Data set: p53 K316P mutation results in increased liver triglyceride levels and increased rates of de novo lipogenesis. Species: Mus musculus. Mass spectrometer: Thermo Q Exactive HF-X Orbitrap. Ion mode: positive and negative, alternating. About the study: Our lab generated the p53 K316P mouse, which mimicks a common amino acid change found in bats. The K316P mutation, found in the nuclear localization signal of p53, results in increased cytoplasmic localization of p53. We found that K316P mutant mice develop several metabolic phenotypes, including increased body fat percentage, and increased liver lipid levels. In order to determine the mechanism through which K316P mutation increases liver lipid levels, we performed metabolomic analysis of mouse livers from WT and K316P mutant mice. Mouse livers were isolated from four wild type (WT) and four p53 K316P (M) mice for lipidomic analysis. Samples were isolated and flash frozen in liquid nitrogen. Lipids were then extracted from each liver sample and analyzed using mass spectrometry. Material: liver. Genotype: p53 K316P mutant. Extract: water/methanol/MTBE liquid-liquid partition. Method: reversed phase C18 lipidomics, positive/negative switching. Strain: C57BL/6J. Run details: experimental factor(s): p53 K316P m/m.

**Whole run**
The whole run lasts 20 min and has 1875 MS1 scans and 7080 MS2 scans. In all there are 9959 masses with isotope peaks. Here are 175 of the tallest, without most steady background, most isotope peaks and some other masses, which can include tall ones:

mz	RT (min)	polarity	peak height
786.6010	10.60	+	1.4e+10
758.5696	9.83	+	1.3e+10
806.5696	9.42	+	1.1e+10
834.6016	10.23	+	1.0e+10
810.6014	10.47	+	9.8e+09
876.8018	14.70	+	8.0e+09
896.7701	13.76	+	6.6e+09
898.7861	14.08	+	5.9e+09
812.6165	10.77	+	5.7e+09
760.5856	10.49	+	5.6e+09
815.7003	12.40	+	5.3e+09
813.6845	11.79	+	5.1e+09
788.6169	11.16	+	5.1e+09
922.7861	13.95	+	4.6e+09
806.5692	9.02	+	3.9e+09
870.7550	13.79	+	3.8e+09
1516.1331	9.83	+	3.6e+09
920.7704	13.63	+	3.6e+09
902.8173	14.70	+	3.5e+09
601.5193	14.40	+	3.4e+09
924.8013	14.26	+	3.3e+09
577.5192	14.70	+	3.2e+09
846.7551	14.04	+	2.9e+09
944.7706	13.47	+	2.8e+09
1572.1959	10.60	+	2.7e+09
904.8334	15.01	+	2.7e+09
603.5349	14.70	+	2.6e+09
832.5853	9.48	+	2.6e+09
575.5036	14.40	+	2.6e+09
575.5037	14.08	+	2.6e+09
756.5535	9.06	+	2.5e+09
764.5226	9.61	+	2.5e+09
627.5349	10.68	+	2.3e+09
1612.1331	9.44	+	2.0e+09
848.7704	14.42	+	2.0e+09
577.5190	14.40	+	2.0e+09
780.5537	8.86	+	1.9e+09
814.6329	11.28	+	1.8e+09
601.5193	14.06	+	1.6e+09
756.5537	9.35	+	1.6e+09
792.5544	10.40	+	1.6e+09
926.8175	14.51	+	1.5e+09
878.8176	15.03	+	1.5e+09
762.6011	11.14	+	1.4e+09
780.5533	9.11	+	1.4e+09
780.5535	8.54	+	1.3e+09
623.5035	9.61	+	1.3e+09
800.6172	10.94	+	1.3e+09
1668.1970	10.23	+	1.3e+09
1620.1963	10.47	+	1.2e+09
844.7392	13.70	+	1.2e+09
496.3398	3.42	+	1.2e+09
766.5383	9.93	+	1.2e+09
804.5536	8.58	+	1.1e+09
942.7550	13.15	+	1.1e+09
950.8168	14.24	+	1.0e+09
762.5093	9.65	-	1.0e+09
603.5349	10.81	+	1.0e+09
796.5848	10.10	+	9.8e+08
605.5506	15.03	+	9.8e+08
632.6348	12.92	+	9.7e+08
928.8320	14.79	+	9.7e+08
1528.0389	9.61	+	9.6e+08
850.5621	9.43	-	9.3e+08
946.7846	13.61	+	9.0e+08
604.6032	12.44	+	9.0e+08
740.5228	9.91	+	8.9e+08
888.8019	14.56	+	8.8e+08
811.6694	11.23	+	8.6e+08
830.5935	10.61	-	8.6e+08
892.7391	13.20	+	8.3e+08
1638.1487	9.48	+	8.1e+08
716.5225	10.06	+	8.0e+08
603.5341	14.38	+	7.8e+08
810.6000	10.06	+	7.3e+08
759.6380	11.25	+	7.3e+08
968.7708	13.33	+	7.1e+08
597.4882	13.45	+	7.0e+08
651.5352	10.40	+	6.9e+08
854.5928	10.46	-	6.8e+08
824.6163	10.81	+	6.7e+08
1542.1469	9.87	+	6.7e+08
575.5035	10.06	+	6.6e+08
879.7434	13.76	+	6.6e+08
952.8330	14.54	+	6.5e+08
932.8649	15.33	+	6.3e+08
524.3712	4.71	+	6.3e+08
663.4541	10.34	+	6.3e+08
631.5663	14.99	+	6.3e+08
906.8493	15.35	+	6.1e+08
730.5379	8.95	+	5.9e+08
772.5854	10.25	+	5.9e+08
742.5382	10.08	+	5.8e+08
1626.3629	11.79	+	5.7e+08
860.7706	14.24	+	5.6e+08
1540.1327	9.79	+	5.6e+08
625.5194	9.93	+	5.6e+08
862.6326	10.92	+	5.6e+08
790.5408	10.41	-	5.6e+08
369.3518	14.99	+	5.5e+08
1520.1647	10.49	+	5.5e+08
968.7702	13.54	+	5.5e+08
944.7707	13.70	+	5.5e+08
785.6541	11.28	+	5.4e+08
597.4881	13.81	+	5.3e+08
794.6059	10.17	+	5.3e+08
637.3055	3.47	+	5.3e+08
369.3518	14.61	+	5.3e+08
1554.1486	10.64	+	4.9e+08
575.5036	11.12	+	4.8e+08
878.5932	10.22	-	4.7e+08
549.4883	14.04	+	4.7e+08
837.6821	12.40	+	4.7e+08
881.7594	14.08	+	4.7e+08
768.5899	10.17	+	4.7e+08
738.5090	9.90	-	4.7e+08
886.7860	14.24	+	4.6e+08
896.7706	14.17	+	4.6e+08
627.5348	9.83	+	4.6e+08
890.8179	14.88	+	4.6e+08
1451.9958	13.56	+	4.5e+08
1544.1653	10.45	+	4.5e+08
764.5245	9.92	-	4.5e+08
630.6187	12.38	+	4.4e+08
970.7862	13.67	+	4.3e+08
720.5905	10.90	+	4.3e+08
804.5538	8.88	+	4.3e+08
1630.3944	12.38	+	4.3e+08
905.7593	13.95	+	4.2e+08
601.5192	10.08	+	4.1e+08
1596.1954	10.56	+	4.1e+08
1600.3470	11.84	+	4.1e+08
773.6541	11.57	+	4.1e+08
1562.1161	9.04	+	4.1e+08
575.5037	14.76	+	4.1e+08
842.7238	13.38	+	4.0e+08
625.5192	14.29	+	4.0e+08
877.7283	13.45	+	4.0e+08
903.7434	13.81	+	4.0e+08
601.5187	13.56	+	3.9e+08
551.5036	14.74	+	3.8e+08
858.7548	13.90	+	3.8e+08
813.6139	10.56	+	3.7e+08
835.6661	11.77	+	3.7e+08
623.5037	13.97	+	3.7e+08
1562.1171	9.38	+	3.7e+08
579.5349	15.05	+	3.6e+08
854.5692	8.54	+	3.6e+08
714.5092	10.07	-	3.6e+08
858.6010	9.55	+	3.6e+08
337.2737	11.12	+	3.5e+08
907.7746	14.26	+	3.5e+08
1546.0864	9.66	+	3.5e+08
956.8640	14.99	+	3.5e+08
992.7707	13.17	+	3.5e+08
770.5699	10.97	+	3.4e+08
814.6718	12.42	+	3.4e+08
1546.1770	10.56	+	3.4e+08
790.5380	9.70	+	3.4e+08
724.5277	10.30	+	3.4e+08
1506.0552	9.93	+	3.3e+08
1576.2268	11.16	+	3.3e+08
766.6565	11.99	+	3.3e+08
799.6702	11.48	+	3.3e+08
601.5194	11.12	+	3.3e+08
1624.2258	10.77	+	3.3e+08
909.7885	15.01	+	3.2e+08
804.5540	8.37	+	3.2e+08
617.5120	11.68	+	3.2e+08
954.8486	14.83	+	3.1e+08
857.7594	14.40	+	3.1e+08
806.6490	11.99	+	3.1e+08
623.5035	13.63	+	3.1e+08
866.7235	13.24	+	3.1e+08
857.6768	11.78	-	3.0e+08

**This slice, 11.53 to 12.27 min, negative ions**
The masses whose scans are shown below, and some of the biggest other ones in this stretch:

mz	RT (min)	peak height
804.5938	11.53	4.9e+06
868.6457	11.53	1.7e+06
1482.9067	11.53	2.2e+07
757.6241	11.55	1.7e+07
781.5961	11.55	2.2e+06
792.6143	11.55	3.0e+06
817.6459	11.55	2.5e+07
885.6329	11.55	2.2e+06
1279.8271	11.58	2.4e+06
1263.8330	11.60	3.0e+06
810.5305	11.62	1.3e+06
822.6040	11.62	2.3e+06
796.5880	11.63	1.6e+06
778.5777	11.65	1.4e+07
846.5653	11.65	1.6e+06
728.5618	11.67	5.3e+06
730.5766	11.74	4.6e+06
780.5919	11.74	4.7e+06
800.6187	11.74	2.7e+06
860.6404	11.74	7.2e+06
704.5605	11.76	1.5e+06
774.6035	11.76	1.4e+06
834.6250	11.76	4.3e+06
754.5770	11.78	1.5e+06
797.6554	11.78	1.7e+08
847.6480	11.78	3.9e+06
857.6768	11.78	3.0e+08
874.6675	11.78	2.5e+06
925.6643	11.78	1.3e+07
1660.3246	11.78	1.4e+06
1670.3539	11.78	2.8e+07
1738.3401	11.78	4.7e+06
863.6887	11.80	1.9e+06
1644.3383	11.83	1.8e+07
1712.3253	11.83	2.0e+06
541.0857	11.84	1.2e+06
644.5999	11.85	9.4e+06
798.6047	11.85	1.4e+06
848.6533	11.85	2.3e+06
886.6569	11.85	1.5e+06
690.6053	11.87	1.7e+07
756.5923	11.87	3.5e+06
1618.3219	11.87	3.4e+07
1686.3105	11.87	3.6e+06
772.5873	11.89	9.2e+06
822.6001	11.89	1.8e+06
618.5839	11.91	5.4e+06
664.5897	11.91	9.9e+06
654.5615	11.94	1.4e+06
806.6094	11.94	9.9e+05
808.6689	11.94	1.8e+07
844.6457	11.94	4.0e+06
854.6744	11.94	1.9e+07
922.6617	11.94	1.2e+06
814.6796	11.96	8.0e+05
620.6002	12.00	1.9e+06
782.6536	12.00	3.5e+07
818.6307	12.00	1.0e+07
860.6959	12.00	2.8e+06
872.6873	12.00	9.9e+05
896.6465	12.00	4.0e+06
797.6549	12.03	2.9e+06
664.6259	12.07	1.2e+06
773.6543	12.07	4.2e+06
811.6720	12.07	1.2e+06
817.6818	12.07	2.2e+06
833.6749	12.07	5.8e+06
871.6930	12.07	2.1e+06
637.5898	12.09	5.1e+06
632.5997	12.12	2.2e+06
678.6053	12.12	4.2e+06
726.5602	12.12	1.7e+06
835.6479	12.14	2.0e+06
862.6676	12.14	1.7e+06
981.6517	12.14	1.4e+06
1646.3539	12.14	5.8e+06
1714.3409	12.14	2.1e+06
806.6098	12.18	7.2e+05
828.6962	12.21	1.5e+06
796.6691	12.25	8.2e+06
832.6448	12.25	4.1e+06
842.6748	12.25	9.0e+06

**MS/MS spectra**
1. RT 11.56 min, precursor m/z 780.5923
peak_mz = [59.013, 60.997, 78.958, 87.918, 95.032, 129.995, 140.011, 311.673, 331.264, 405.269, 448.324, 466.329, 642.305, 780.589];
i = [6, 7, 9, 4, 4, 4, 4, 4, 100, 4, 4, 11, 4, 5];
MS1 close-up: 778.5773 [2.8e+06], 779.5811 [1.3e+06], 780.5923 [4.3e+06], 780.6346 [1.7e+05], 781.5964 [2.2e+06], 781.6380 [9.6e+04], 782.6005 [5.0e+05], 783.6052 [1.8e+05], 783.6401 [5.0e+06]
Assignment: Likely formula C45H84NO7P ([M-H]-, ion C45H83NO7P-). Confidence 0.90. Class: Glycerophospholipids. This scan alone may not settle the call.
Peaks: 780.589: C45H83NO7P- (precursor) | 331.264: C22H35O2-

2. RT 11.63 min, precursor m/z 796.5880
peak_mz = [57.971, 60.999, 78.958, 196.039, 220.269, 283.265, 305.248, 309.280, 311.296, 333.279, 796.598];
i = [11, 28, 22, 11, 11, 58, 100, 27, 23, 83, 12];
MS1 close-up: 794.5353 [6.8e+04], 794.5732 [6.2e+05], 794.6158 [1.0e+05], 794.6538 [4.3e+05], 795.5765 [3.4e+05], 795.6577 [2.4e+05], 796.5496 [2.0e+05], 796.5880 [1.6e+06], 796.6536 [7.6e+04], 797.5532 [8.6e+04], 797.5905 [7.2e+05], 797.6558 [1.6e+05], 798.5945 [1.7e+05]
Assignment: phosphatidylethanolamine; PE 40:3; C45H84NO8P; [M-H]-. Only the total of carbons and double bonds is known.
Peaks: 796.598: C45H83NO8P- (precursor) | 311.296: C20H39O2- | 309.280: C20H37O2- | 305.248: C20H33O2- | 283.265: C18H35O2- | 196.039: C5H11NO5P-

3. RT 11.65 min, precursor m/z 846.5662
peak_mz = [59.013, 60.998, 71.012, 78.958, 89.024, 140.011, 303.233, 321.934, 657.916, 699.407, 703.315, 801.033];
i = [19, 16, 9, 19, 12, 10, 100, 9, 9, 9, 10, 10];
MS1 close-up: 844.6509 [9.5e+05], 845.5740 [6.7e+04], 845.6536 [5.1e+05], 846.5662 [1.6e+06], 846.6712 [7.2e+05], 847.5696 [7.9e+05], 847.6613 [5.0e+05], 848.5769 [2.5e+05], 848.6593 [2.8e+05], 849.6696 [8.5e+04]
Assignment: Probably PE O-40:5, C45H82NO7P, as [M-H+HCOONa]-. Another ion of the same compound would help confirm this. Confidence 0.86.
Peaks: 303.233: C20H31O2- | 71.012: CH4NaO2-

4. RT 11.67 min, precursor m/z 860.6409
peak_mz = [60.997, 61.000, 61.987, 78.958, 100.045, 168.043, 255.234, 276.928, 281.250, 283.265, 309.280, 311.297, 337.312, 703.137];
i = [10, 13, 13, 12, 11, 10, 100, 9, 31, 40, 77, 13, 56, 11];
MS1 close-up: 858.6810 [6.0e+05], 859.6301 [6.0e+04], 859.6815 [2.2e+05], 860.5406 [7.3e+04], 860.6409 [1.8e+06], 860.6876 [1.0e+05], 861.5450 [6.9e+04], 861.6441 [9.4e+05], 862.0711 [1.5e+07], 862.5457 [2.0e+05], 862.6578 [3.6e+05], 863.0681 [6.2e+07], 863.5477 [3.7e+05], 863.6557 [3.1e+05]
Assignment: Composition C47H91NO10P-; not identified further. Confidence 0.97. Class: Glycerophospholipids.
Peaks: 337.312: C22H41O2- | 311.297: C20H39O2- | 309.280: C20H37O2- | 283.265: C18H35O2- | 281.250: C18H33O2- | 255.234: C16H31O2- | 168.043: C4H11NO4P-

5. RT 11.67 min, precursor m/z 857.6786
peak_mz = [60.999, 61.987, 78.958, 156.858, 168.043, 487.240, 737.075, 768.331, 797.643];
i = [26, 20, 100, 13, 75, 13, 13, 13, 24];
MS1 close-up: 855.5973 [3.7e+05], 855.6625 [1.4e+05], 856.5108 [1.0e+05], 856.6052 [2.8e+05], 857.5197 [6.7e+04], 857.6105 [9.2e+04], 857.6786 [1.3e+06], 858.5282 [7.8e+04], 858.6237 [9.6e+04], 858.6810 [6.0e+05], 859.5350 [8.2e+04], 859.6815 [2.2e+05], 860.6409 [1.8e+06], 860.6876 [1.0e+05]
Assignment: Best ion formula, uncertain: C48H94N2O8P-. Another ion of the same compound would help confirm this.

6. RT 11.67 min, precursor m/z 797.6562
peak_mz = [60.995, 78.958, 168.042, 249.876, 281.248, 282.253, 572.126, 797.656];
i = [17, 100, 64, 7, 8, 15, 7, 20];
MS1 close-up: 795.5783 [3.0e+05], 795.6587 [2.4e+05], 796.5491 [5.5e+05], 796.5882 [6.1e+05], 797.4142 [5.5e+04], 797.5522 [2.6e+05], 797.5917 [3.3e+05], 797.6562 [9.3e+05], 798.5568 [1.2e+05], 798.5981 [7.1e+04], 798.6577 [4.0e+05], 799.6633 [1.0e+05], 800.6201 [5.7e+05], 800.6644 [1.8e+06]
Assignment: Best ion formula, uncertain: C46H90N2O6P-.

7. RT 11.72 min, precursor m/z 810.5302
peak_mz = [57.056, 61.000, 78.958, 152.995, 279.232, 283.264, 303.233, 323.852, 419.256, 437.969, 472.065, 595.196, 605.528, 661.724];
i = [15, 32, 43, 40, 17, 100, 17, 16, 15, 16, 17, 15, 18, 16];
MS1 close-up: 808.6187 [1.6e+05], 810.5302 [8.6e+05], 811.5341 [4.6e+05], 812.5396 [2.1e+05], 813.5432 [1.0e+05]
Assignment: Composition C44H77NO10P-; not identified further.

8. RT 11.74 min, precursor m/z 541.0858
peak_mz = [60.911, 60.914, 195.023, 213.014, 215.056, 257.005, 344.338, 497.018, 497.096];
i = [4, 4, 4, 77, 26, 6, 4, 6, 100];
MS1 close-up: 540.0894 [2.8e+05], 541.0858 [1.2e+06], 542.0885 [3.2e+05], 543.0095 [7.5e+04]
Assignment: Precursor loses CO2 to 497.096. Ranked ion formulas (unconfirmed): C30H16F3N2O3S- 0.25.

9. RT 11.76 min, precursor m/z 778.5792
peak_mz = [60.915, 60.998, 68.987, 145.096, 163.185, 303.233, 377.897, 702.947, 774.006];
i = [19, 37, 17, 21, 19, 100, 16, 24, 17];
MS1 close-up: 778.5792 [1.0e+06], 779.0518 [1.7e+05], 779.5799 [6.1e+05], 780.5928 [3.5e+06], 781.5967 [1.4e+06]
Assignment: Appears at about the same time as scan 3, and together they fit one molecule, C45H82NO7P, as [M-H+HCOONa]- there and [M-H]- here. So this ion is probably C45H81NO7P-.

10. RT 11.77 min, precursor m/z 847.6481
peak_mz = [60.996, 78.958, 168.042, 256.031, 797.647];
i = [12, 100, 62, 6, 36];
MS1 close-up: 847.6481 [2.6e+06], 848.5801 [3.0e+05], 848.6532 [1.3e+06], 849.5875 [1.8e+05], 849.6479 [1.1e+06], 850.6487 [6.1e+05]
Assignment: Appears at about the same time as scan 5, and together they fit one molecule, C47H93N2O6P, as [M+HCOO]- there and [M+Cl]- here. The ion is then C47H93ClN2O6P-.

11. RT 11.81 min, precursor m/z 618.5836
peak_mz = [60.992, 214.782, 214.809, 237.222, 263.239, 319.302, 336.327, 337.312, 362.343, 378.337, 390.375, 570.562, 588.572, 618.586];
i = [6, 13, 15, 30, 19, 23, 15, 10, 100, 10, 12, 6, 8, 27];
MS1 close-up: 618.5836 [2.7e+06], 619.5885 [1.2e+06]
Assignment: Likely formula C40H77NO3 ([M-H]-, ion C40H76NO3-). Confidence 0.97. Class: Sphingolipids.
Peaks: 618.586: C40H76NO3- (precursor) | 570.562: C39H72NO- (CH4O2 lost) | 390.375: C26H48NO- | 362.343: C24H44NO- | 337.312: C22H41O2- | 336.327: C22H42NO- | 319.302: C22H39O- | 263.239: C18H31O- | 237.222: C16H29O-

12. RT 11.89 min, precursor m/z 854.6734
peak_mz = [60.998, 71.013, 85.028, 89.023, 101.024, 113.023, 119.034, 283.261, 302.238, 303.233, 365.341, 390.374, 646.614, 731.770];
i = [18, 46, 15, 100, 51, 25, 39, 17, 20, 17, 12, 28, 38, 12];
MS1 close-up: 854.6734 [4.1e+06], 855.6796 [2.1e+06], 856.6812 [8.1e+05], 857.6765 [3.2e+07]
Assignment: Best ion formula, uncertain: C49H92NO10-. Another ion of the same compound would help confirm this.

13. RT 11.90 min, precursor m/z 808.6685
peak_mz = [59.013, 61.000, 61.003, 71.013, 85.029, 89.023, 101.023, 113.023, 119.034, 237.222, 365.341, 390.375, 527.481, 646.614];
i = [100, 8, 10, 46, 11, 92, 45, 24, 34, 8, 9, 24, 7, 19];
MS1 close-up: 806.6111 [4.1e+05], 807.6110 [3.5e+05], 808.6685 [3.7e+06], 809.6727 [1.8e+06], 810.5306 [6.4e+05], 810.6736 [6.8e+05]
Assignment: Comes out with scan 12, and together they fit one molecule, C48H91NO8, as [M+HCOO]- there and [M-H]- here. That would make the ion C48H90NO8-.

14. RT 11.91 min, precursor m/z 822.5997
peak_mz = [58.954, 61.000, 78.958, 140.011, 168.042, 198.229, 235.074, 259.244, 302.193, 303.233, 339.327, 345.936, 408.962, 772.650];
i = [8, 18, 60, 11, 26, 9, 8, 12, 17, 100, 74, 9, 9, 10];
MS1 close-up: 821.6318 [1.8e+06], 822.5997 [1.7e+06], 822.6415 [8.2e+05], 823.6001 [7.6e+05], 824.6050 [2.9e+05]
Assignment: Fragments are those of a phosphatidylethanolamine. Mass fits PE 20:4_22:0, C47H86NO8P, as [M-H]-. Chain lengths come from the fragments; sn-positions and double-bond positions are open.
Peaks: 339.327: C22H43O2- | 303.233: C20H31O2- | 302.193: C22H24N- | 259.244: C19H31-

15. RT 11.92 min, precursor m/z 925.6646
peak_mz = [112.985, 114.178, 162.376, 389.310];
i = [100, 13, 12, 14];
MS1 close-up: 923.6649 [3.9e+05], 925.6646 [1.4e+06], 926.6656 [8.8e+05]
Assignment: This mass peaks at the same time as that of scan 5, and the two masses fit one molecule, C47H93N2O6P, as [M+HCOO]- there and [M+HCOO+HCOONa]- here. So this ion is probably C49H95N2NaO10P-.

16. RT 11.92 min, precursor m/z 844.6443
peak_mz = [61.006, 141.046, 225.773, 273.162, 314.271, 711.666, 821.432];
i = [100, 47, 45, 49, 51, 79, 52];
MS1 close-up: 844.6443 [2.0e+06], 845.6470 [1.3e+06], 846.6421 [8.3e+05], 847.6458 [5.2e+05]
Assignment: Elutes with scan 12, and the two masses fit one molecule, C48H91NO8, as [M+HCOO]- there and [M+Cl]- here. So this ion is probably C48H91ClNO8-.

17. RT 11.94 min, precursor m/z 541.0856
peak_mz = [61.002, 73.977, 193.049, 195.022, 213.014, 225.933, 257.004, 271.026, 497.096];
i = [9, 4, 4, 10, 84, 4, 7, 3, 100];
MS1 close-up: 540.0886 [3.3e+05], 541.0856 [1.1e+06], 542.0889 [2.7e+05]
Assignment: Precursor loses CO2 to 497.096.

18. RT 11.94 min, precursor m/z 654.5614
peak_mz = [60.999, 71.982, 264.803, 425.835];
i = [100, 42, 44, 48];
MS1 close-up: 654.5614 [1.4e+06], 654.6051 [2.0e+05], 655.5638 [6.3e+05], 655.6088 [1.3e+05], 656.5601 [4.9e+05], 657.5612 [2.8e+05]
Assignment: Elutes with scan 11, and together they fit one molecule, C40H77NO3, as [M-H]- there and [M+Cl]- here. Without that clue: Likely inorganic or metal-containing ion. Confidence 0.65.

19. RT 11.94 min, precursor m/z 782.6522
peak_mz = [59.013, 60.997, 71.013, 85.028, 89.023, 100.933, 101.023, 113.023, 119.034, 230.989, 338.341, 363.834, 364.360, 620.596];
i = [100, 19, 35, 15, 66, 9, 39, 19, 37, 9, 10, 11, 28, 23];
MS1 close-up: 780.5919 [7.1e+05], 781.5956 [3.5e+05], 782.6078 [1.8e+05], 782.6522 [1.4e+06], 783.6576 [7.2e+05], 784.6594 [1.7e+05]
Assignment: Composition C46H88NO8-; not identified further. This scan alone may not settle the call.

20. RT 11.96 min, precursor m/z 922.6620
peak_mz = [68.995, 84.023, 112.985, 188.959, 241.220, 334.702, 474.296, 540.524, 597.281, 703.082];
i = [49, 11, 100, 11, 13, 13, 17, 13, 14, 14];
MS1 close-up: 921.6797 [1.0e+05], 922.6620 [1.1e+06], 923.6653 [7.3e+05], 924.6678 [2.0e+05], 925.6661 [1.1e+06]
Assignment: Appears at about the same time as scan 12, and together they fit one molecule, C48H91NO8, as [M+HCOO]- there and [M+HCOO+HCOONa]- here. Without that clue: Composition C50H91F3NO10-; not identified further. Another ion of the same compound would help confirm this.

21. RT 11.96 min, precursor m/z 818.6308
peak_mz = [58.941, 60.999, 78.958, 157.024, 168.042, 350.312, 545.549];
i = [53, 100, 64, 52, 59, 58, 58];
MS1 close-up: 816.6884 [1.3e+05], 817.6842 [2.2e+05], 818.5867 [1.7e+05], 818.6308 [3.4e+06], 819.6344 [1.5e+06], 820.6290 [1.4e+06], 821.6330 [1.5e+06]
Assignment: Appears at about the same time as scan 19, and together they fit one molecule, C46H89NO8, as [M-H]- there and [M+Cl]- here. That would make the ion C46H89ClNO8-.

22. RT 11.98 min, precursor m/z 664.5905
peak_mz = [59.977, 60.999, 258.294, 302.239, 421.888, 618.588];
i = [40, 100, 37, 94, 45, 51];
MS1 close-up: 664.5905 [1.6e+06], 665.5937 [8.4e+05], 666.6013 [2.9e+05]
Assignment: Comes out with scan 11, and together they fit one molecule, C40H77NO3, as [M-H]- there and [M+HCOO]- here. The ion is then C41H78NO5-.

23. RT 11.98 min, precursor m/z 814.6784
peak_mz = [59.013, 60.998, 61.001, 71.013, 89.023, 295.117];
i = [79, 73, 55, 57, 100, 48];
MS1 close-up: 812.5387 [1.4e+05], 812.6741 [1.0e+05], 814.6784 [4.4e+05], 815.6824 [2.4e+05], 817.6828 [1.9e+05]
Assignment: Best ion formula, uncertain: C47H92NO9-. Another ion of the same compound would help confirm this.

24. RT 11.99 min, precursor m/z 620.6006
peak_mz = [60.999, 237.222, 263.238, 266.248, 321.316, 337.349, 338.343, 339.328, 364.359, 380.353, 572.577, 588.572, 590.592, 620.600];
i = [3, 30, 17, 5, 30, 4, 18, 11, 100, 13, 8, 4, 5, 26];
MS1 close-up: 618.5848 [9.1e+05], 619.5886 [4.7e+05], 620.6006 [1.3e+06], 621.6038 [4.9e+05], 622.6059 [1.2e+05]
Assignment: Tentative: Cer 40:1;O2 (C40H79NO3, [M-H]-). Only the total of carbons and double bonds is known. Belongs to ceramide.
Peaks: 620.600: C40H78NO3- (precursor) | 588.572: C39H74NO2- (CH4O lost) | 572.577: C39H74NO- (CH4O2 lost) | 380.353: C24H46NO2- | 364.359: C24H46NO- | 339.328: C22H43O2- | 338.343: C22H44NO- | 321.316: C22H41O- | 263.238: C18H31O- | 237.222: C16H29O-

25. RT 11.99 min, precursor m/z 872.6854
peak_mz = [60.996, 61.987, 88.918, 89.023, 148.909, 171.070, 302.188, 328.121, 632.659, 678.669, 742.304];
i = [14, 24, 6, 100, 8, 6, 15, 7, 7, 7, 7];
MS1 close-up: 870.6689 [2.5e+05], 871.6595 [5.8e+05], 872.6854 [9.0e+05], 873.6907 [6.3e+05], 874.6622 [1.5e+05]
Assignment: Best ion formula, uncertain: C49H94NO11-.

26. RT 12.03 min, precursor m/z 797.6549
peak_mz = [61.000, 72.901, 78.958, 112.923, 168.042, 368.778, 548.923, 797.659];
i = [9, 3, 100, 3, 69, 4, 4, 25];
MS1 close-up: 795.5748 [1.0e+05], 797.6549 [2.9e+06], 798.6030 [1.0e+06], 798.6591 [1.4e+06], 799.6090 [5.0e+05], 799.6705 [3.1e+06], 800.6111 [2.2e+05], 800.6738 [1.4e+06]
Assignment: Best ion formula, uncertain: C46H90N2O6P-.

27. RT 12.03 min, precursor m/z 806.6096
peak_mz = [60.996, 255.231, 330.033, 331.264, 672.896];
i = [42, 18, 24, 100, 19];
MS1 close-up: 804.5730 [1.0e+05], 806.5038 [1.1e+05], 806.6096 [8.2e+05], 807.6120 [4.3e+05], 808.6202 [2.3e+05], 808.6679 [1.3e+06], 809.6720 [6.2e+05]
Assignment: Best ion formula, uncertain: C47H85NO7P-. This scan alone may not settle the call.

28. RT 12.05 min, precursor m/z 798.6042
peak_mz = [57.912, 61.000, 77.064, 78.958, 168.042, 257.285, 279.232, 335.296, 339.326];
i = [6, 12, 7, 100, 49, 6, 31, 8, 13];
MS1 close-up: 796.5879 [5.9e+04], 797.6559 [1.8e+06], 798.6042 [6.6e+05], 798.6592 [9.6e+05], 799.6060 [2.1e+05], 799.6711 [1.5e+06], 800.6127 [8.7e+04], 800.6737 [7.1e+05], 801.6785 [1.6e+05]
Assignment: Best ion formula, uncertain: C43H83F3NO8-. Another ion of the same compound would help confirm this. The spectrum may be mixed.

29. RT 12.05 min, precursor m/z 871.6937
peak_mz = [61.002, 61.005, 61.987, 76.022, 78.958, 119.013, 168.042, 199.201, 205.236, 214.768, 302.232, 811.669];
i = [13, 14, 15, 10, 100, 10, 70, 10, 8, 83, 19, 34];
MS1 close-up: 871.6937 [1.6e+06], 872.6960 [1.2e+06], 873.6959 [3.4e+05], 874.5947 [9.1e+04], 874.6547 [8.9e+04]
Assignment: Best ion formula, uncertain: C49H96N2O8P-. This scan alone may not settle the call.

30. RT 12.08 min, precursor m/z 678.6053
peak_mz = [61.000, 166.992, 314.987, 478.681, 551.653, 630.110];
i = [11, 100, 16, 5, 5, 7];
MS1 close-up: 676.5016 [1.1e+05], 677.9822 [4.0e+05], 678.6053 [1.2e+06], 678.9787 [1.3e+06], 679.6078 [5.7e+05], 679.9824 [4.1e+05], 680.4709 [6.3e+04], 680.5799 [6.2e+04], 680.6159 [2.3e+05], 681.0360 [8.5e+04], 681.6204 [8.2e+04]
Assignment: Composition C42H80NO5-; not identified further. Another ion of the same compound would help confirm this. Much of the strong signal is not assigned to this ion. The spectrum may be mixed.

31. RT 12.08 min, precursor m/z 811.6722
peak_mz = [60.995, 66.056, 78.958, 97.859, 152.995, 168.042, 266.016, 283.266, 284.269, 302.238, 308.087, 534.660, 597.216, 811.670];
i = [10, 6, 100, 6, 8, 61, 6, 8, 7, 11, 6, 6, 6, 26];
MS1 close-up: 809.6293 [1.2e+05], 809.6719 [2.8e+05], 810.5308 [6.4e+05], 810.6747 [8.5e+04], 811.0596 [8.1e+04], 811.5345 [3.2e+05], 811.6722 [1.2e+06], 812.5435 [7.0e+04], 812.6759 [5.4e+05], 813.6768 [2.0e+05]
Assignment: Comes out with scan 29, whose fragments include this mass, so it may be a piece broken off in the ion source. Without that clue: Best ion formula, uncertain: C47H92N2O6P-.

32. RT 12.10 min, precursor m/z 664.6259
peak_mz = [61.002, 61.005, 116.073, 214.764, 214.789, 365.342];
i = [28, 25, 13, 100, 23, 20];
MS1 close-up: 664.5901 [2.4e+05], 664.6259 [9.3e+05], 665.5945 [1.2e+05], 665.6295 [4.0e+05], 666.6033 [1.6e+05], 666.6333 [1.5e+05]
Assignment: Composition C42H82NO4-; not identified further. This scan alone may not settle the call. Much of the strong signal is not assigned to this ion.

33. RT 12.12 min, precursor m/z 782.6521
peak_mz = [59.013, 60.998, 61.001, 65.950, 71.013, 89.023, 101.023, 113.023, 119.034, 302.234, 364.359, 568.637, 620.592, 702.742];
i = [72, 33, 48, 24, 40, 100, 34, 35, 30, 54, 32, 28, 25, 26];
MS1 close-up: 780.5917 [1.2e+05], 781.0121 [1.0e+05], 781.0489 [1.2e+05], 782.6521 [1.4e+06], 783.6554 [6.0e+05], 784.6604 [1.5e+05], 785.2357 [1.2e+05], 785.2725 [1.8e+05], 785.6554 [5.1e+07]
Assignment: Composition C46H88NO8-; not identified further.

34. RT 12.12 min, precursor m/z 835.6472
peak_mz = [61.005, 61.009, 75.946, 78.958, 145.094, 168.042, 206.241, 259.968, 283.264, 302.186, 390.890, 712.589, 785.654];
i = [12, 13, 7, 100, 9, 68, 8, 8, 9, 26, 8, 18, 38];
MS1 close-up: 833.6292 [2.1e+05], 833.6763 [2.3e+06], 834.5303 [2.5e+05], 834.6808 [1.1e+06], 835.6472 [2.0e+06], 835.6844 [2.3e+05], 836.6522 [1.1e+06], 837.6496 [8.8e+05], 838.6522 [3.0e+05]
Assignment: Best ion formula, uncertain: C46H93ClN2O6P-.

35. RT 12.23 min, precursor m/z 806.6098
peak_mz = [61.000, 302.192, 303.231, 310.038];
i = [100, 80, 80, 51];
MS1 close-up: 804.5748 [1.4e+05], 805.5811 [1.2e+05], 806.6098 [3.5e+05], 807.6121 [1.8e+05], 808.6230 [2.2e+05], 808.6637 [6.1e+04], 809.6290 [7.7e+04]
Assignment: Best ion formula, uncertain: C47H85NO7P-. This scan alone may not settle the call.

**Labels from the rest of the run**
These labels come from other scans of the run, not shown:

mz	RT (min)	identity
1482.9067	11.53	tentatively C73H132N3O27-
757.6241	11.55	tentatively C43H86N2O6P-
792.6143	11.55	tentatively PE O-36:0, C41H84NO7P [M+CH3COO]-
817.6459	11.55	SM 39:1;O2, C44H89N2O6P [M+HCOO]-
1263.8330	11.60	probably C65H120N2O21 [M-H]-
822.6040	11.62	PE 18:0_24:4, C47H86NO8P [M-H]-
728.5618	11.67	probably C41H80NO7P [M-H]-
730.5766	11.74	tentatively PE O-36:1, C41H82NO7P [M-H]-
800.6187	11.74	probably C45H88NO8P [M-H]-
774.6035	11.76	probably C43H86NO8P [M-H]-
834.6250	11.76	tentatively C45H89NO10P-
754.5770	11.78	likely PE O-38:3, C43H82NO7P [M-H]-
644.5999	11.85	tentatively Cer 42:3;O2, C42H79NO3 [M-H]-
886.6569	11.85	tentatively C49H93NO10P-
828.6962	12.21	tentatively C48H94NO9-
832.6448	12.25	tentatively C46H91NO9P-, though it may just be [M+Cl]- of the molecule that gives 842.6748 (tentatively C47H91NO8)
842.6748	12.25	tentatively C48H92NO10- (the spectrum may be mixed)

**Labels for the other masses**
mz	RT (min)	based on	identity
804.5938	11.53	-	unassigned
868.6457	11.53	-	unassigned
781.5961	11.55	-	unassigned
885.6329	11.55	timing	probably [M+HCOO+HCOONa]- of the molecule that gives 817.6459 (SM 39:1;O2)
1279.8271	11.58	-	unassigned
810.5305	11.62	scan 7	probably C44H77NO10P-
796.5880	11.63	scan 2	PE 40:3, C45H84NO8P [M-H]-
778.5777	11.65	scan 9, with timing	probably [M-H]- of the molecule that gives 846.5653 (likely PE O-40:5)
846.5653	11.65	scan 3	likely PE O-40:5, C45H82NO7P [M-H+HCOONa]-
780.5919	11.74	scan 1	probably C45H84NO7P [M-H]-
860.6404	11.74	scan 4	C47H91NO10P-
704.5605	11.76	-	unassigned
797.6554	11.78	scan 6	tentatively C46H90N2O6P-
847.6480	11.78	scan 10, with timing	probably [M+Cl]- of the molecule that gives 857.6768 (tentatively C47H93N2O6P)
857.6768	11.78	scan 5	tentatively C48H94N2O8P-, which with 847.6480, 874.6675 and 925.6643 fits [M+HCOO]- of C47H93N2O6P
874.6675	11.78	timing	probably [M+NO3]- of the molecule that gives 857.6768 (tentatively C47H93N2O6P)
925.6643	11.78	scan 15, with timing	probably [M+HCOO+HCOONa]- of the molecule that gives 857.6768 (tentatively C47H93N2O6P)
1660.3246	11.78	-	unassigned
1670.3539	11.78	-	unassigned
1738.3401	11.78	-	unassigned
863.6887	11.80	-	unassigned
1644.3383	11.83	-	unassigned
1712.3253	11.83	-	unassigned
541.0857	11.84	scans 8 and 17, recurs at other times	unassigned (perhaps background, or a peak's tail)
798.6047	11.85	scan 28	tentatively C43H83F3NO8- (the spectrum may be mixed)
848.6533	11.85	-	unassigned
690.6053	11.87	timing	probably [M+HCOO]- of the molecule that gives 644.5999 (tentatively Cer 42:3;O2)
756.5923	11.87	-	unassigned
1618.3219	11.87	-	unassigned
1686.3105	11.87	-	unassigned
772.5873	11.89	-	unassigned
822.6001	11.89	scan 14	PE 20:4_22:0, C47H86NO8P [M-H]-
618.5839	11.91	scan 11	probably C40H77NO3 [M-H]-
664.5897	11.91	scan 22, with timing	probably [M+HCOO]- of the molecule that gives 618.5839 (C40H77NO3)
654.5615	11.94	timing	probably [M+Cl]- of the molecule that gives 618.5839 (C40H77NO3)
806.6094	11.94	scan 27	tentatively C47H85NO7P-
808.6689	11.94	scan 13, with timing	probably [M-H]- of the molecule that gives 854.6744 (tentatively C48H91NO8)
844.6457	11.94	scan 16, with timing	probably [M+Cl]- of the molecule that gives 854.6744 (tentatively C48H91NO8)
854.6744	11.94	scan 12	tentatively C49H92NO10-, which with 808.6689 and 844.6457 fits [M+HCOO]- of C48H91NO8
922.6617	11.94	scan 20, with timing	probably C50H91F3NO10-, though it may just be [M+HCOO+HCOONa]- of the molecule that gives 854.6744 (tentatively C48H91NO8)
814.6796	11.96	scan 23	tentatively C47H92NO9-
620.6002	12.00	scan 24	tentatively Cer 40:1;O2 or an isomer, C40H79NO3 [M-H]-
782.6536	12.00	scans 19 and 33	probably C46H88NO8-, which with 818.6307 and 896.6465 fits [M-H]- of C46H89NO8
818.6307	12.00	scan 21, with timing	probably [M+Cl]- of the molecule that gives 782.6536 (C46H89NO8)
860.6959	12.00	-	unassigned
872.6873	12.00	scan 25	tentatively C49H94NO11-
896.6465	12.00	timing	probably [M+CF3COO]- of the molecule that gives 782.6536 (C46H89NO8)
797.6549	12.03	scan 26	tentatively C46H90N2O6P-
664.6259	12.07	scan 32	probably C42H82NO4- (the spectrum may be mixed)
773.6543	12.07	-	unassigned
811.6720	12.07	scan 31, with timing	C47H92N2O6P-, probably an in-source fragment of the molecule that gives 871.6930 (tentatively C49H96N2O8P-)
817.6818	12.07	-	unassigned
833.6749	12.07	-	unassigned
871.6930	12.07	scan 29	tentatively C49H96N2O8P-
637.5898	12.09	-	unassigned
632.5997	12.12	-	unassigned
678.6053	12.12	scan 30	probably C42H80NO5- (the spectrum may be mixed)
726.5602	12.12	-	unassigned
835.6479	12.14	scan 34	tentatively C46H93ClN2O6P-
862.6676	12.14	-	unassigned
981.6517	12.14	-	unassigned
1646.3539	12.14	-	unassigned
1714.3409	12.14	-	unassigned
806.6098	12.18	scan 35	tentatively C47H85NO7P-
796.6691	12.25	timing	probably [M-H]- of the molecule that gives 842.6748 (tentatively C47H91NO8)

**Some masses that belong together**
- At 11.55 min, 2 masses probably come from one molecule, SM 39:1;O2 (C44H89N2O6P): 817.6459 [M+HCOO]- and 885.6329 [M+HCOO+HCOONa]-.
- At 11.65 min, 2 masses probably come from one molecule, likely PE O-40:5 (C45H82NO7P): 846.5653 [M-H+HCOONa]- and 778.5777 [M-H]-.
- At 11.78 min, 4 masses probably come from one molecule, C47H93N2O6P: 857.6768 [M+HCOO]-, 847.6480 [M+Cl]-, 874.6675 [M+NO3]- and 925.6643 [M+HCOO+HCOONa]-.
- At 11.85 min, 2 masses probably come from one molecule, tentatively Cer 42:3;O2 (C42H79NO3): 644.5999 [M-H]- and 690.6053 [M+HCOO]-.
- At 11.91 min, 3 masses probably come from one molecule, C40H77NO3: 618.5839 [M-H]-, 664.5897 [M+HCOO]- and 654.5615 [M+Cl]-.
- At 11.94 min, 3 masses probably come from one molecule, C48H91NO8: 854.6744 [M+HCOO]-, 808.6689 [M-H]- and 844.6457 [M+Cl]-.
- At 12.00 min, 3 masses probably come from one molecule, C46H89NO8: 782.6536 [M-H]-, 818.6307 [M+Cl]- and 896.6465 [M+CF3COO]-.
- At 12.25 min, 2 masses probably come from one molecule, C47H91NO8: 842.6748 [M+HCOO]- and 796.6691 [M-H]-.